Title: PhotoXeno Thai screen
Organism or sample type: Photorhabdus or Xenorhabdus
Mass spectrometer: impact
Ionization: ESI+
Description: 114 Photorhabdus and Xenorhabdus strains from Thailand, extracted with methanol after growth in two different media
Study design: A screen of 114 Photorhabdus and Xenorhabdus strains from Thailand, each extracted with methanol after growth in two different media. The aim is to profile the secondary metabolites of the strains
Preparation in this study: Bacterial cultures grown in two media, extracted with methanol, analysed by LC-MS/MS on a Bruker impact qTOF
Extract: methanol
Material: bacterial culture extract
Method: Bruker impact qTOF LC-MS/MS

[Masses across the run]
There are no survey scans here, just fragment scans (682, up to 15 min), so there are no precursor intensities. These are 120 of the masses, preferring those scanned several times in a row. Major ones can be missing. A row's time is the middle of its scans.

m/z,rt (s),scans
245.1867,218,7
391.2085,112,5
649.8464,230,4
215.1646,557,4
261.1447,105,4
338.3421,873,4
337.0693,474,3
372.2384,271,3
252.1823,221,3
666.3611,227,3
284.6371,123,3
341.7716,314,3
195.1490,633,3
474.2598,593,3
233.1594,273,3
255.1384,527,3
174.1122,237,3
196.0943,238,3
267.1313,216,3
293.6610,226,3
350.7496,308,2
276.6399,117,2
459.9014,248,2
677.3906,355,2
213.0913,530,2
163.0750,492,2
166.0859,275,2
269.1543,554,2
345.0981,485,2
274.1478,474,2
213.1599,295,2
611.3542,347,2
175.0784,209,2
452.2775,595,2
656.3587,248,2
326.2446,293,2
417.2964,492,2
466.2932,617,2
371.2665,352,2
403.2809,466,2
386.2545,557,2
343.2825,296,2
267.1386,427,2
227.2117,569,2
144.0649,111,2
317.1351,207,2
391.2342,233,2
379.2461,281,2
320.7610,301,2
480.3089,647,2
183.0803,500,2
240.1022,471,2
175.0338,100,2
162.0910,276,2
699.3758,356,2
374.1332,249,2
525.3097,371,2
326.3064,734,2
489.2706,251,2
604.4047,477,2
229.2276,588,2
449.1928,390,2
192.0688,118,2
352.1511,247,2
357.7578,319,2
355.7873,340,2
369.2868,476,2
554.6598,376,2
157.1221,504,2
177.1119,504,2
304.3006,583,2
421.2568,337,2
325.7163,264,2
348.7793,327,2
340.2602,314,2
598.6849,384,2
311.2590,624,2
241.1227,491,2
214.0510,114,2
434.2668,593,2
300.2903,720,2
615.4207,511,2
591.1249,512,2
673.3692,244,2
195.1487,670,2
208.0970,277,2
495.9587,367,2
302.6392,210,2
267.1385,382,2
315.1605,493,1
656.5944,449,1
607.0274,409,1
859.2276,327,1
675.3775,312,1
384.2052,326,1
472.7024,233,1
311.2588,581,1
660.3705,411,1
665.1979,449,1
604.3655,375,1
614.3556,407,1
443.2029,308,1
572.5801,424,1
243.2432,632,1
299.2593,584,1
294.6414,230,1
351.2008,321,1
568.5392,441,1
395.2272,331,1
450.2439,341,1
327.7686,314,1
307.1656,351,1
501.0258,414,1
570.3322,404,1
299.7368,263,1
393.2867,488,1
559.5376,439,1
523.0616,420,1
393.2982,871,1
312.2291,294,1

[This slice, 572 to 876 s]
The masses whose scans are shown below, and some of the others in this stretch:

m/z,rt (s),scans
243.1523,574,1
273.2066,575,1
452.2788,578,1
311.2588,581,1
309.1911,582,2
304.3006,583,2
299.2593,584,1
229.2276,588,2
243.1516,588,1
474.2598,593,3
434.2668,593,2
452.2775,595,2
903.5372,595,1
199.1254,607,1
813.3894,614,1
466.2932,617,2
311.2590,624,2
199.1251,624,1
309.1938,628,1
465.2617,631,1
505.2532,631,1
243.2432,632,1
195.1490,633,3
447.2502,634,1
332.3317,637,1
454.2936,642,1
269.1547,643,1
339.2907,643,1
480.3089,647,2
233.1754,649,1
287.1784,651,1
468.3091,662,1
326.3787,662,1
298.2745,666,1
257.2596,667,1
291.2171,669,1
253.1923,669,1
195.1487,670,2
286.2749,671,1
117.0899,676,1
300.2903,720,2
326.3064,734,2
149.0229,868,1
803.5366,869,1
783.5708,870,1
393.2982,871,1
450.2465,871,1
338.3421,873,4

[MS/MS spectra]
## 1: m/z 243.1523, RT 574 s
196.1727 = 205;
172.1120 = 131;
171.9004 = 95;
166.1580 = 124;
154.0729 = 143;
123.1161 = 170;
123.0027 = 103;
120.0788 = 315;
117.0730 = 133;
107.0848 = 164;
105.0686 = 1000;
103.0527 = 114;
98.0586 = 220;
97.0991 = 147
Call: By mass alone: 97.0991 C7H13+. Candidate ion formulas, none certain: C12H23N2OS+, score 0.13.

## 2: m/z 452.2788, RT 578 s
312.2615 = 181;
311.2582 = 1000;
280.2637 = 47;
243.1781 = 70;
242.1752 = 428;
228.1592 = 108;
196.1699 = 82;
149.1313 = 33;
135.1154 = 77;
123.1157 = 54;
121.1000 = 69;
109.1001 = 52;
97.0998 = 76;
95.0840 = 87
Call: Probably LPE 16:1, C21H42NO7P, as [M+H]+.
Peaks: 95.0840 = C7H11+ | 97.0998 = C7H13+ | 109.1001 = C8H13+ | 121.1000 = C9H13+ | 123.1157 = C9H15+ | 135.1154 = C10H15+ | 196.1699 = C12H22NO+ | 228.1592 = C12H22NO3+ | 242.1752 = C13H24NO3+ | 280.2637 = C18H34NO+ (loss of C3H9O6P) | 311.2582 = C19H35O3+ (loss of C2H8NO4P)

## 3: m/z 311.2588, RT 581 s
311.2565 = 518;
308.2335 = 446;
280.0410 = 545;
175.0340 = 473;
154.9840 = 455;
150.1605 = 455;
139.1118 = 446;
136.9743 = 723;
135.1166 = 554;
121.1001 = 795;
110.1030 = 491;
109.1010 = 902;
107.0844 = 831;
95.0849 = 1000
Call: Best ion formula, uncertain: C19H35O3+. A better scan would help confirm this.

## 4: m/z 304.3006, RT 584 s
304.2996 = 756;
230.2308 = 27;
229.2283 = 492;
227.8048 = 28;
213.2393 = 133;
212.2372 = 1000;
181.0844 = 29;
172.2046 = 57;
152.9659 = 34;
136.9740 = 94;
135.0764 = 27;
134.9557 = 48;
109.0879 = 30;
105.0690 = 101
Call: [M]+ of C21H38N; a weak lead is Benzododecinium, CCCCCCCCCCCC[N+](C)(C)Cc1ccccc1 or something close to it. A better scan would help confirm this.
Peaks: 105.0690 = C8H9+ (loss of C13H29N) | 172.2046 = C11H26N+ (loss of C10H12) | 212.2372 = C14H30N+ (loss of C7H8) | 304.2996 = precursor

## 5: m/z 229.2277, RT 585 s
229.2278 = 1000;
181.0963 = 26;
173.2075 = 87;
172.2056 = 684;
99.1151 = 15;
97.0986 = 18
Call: By mass alone: 172.2056 C11H26N+. Candidate ion formulas, none certain: C13H29N2O+, score 0.10.

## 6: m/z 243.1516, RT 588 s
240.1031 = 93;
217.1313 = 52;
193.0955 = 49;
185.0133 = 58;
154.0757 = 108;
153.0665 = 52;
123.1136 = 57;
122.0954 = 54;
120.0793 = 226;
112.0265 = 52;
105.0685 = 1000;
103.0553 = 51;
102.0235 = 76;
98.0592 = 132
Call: Candidate ion formulas, none certain: C12H23N2OS+, score 0.12.

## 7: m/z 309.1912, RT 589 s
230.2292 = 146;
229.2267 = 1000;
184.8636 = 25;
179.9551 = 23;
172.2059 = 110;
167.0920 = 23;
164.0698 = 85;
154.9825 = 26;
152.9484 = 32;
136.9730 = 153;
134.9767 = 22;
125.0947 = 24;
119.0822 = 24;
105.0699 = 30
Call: Losses from the precursor: HPO3 to 229.2267. By mass alone: 172.2059 C11H26N+.

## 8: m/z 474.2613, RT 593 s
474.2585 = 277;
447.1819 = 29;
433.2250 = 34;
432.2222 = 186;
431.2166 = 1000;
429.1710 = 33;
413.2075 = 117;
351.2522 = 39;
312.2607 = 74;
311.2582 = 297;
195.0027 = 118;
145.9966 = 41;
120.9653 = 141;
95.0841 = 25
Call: Tentatively the lipid LPE 16:1 (C21H42NO7P, [M+Na]+).
Peaks: 145.9966 = C2H6NNaO3P+ | 311.2582 = C19H35O3+ (loss of C2H7NNaO4P) | 413.2075 = C19H35NaO6P+ (loss of C2H7NO) | 431.2166 = C19H37NaO7P+ (loss of C2H5N) | 474.2585 = precursor

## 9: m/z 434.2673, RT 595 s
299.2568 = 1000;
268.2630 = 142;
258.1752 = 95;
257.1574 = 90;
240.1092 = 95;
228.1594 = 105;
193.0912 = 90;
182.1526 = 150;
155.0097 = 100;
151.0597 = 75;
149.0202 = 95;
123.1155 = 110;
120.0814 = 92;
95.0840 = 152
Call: Best ion formula, uncertain: C21H41NO6P+. This ion alone may not settle the call.
Peaks: 95.0840 = C7H11+ | 120.0814 = C8H10N+ | 123.1155 = C9H15+ | 155.0097 = C3H8O5P+ | 182.1526 = C11H20NO+ | 228.1594 = C12H22NO3+ | 268.2630 = C17H34NO+ (loss of C4H7O5P) | 299.2568 = C18H35O3+ (loss of C3H6NO3P)

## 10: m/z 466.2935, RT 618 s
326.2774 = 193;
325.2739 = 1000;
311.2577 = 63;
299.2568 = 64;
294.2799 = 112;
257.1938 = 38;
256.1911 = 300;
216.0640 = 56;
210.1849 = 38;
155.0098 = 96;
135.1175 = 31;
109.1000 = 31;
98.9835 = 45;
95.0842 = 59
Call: Tentatively the lipid LPE 17:1 (C22H44NO7P, [M+H]+).
Peaks: 95.0842 = C7H11+ | 98.9835 = H4O4P+ | 155.0098 = C3H8O5P+ | 256.1911 = C14H26NO3+ | 294.2799 = C19H36NO+ (loss of C3H9O6P) | 299.2568 = C18H35O3+ (loss of C4H10NO4P) | 311.2577 = C19H35O3+ (loss of C3H10NO4P) | 325.2739 = C20H37O3+ (loss of C2H8NO4P)

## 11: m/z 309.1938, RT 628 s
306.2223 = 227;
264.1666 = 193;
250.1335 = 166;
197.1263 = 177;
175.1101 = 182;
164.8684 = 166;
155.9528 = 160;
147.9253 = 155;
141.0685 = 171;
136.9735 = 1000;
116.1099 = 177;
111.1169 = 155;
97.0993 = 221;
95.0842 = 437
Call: By mass alone: 111.1169 C8H15+, 97.0993 C7H13+.

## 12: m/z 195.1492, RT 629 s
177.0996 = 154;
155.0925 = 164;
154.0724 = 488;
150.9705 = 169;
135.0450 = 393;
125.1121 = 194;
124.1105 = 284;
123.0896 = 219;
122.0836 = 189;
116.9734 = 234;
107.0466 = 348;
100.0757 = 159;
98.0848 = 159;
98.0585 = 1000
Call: No annotation.

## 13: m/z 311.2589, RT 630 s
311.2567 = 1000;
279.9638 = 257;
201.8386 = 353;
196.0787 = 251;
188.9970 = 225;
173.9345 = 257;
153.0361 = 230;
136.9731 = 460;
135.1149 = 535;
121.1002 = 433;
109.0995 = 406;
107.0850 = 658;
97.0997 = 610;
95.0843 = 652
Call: By mass alone: 97.0997 C7H13+. Candidate ion formulas, none certain: C19H35O3+, score 0.17.

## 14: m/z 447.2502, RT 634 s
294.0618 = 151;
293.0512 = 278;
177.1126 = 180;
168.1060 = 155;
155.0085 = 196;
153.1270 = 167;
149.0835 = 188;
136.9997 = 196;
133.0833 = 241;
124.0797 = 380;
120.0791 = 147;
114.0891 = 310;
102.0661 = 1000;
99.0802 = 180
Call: No confident match or formula.

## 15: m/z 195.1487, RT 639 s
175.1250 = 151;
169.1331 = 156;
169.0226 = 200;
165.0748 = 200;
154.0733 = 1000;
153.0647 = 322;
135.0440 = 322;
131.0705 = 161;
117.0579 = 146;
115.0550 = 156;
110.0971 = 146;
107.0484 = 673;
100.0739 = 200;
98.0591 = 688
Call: By mass alone: 110.0971 C7H12N+.

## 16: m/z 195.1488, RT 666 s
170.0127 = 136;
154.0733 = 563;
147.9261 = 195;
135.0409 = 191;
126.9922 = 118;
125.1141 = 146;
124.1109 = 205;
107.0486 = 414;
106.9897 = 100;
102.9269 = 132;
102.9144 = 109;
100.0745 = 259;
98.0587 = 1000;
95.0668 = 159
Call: Not annotated.

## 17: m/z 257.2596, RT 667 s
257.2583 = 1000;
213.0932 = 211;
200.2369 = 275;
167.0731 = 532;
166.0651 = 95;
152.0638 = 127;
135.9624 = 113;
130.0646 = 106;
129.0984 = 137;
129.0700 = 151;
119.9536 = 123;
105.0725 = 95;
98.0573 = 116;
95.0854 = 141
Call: Best ion formula, uncertain: C15H33N2O+. A better scan would help confirm this.

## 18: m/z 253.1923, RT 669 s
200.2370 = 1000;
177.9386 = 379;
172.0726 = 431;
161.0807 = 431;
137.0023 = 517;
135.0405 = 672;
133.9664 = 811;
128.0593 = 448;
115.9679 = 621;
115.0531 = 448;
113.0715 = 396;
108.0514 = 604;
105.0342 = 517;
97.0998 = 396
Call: By mass alone: 113.0715 C5H9N2O+, 97.0998 C7H13+.

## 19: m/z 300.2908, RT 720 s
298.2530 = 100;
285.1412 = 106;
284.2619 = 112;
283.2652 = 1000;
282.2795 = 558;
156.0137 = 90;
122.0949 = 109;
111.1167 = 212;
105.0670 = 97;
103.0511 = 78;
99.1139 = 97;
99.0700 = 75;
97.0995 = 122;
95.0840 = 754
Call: Ion C18H38NO2+, likely [M+H]+ of C18H37NO2; structure open.
Chance of each structure for C18H37NO2 [M+H]+: Palmitoylethanolamide, CCCCCCCCCCCCCCCC(=O)NCCO, p=0.11 | other, p=0.89
Peaks: 95.0840 = C7H11+ | 97.0995 = C7H13+ | 111.1167 = C8H15+ (loss of C10H23NO2) | 122.0949 = C8H12N+ | 282.2795 = C18H36NO+ (loss of H2O)

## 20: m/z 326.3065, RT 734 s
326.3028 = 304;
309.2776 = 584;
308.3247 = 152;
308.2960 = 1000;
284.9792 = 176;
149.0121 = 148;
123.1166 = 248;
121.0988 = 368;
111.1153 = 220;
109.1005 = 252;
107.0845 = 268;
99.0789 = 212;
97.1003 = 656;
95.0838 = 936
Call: Best ion formula, uncertain: C20H40NO2+.
Peaks: 95.0838 = C7H11+ | 97.1003 = C7H13+ | 99.0789 = C6H11O+ | 107.0845 = C8H11+ | 109.1005 = C8H13+ | 111.1153 = C8H15+ | 121.0988 = C9H13+ | 123.1166 = C9H15+ | 308.2960 = C20H38NO+ (loss of H2O) | 309.2776 = C20H37O2+ (loss of NH3) | 326.3028 = precursor

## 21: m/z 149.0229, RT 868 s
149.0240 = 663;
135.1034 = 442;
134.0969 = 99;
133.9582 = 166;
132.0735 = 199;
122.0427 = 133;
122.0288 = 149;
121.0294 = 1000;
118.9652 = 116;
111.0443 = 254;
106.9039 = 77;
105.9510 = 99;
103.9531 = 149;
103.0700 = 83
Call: Ion formula C8H5O3+; adduct and structure open.

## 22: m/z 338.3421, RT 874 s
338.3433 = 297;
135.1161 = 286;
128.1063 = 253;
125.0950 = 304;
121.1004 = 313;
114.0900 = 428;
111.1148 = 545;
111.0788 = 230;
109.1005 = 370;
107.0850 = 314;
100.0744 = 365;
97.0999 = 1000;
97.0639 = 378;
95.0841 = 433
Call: Tentatively the lipid FA 22:1 amide (C22H43NO, [M+H]+).
Peaks: 95.0841 = C7H11+ | 97.0639 = C6H9O+ | 97.0999 = C7H13+ | 100.0744 = C5H10NO+ | 107.0850 = C8H11+ | 109.1005 = C8H13+ | 111.0788 = C7H11O+ | 111.1148 = C8H15+ | 114.0900 = C6H12NO+ | 121.1004 = C9H13+ | 125.0950 = C8H13O+ | 128.1063 = C7H14NO+ | 135.1161 = C10H15+ | 338.3433 = precursor

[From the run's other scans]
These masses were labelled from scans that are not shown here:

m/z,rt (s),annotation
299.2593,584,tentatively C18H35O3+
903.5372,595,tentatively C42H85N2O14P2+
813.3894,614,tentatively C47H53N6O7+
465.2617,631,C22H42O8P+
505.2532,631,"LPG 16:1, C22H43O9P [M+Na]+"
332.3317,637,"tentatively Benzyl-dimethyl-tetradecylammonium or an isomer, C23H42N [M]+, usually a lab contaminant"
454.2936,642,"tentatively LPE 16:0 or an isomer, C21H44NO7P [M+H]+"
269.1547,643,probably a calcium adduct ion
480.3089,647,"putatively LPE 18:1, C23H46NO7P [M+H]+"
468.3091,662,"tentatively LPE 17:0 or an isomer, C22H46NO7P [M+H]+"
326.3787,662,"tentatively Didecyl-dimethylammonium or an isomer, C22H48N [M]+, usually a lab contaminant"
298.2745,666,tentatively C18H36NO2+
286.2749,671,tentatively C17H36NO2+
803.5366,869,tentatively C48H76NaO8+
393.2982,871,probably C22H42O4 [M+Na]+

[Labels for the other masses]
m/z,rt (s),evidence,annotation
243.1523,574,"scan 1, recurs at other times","no label (perhaps background, or a peak's tail)"
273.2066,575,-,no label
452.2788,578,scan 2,"likely LPE 16:1, C21H42NO7P [M+H]+"
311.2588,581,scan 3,tentatively C19H35O3+
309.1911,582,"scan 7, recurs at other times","no label (perhaps background, or a peak's tail)"
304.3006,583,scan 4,"tentatively Benzododecinium or an isomer, C21H38N [M]+, usually a lab contaminant"
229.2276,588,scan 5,no label
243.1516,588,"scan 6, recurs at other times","no label (perhaps background, or a peak's tail)"
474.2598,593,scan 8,"tentatively LPE 16:1, C21H42NO7P [M+Na]+"
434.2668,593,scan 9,tentatively C21H41NO6P+
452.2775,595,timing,probably [M+H]+ of the molecule that gives 474.2598 (tentatively LPE 16:1)
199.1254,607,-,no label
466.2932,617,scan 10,"tentatively LPE 17:1, C22H44NO7P [M+H]+"
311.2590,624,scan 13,no label
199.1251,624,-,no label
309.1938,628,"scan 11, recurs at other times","no label (perhaps background, or a peak's tail)"
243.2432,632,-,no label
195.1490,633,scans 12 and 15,no label
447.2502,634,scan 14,no label
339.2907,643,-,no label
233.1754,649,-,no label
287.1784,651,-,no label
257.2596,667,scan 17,tentatively C15H33N2O+
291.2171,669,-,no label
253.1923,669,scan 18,no label
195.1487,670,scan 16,no label
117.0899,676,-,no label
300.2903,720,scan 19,probably C18H37NO2 [M+H]+
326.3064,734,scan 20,tentatively C20H40NO2+
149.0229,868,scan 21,probably C8H5O3+
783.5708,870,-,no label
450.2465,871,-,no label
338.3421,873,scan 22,"tentatively FA 22:1 amide, C22H43NO [M+H]+, usually a lab contaminant"

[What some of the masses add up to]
- At 593 s, 2 masses probably come from one molecule, tentatively LPE 16:1 (C21H42NO7P): 474.2598 [M+Na]+ and 452.2775 [M+H]+.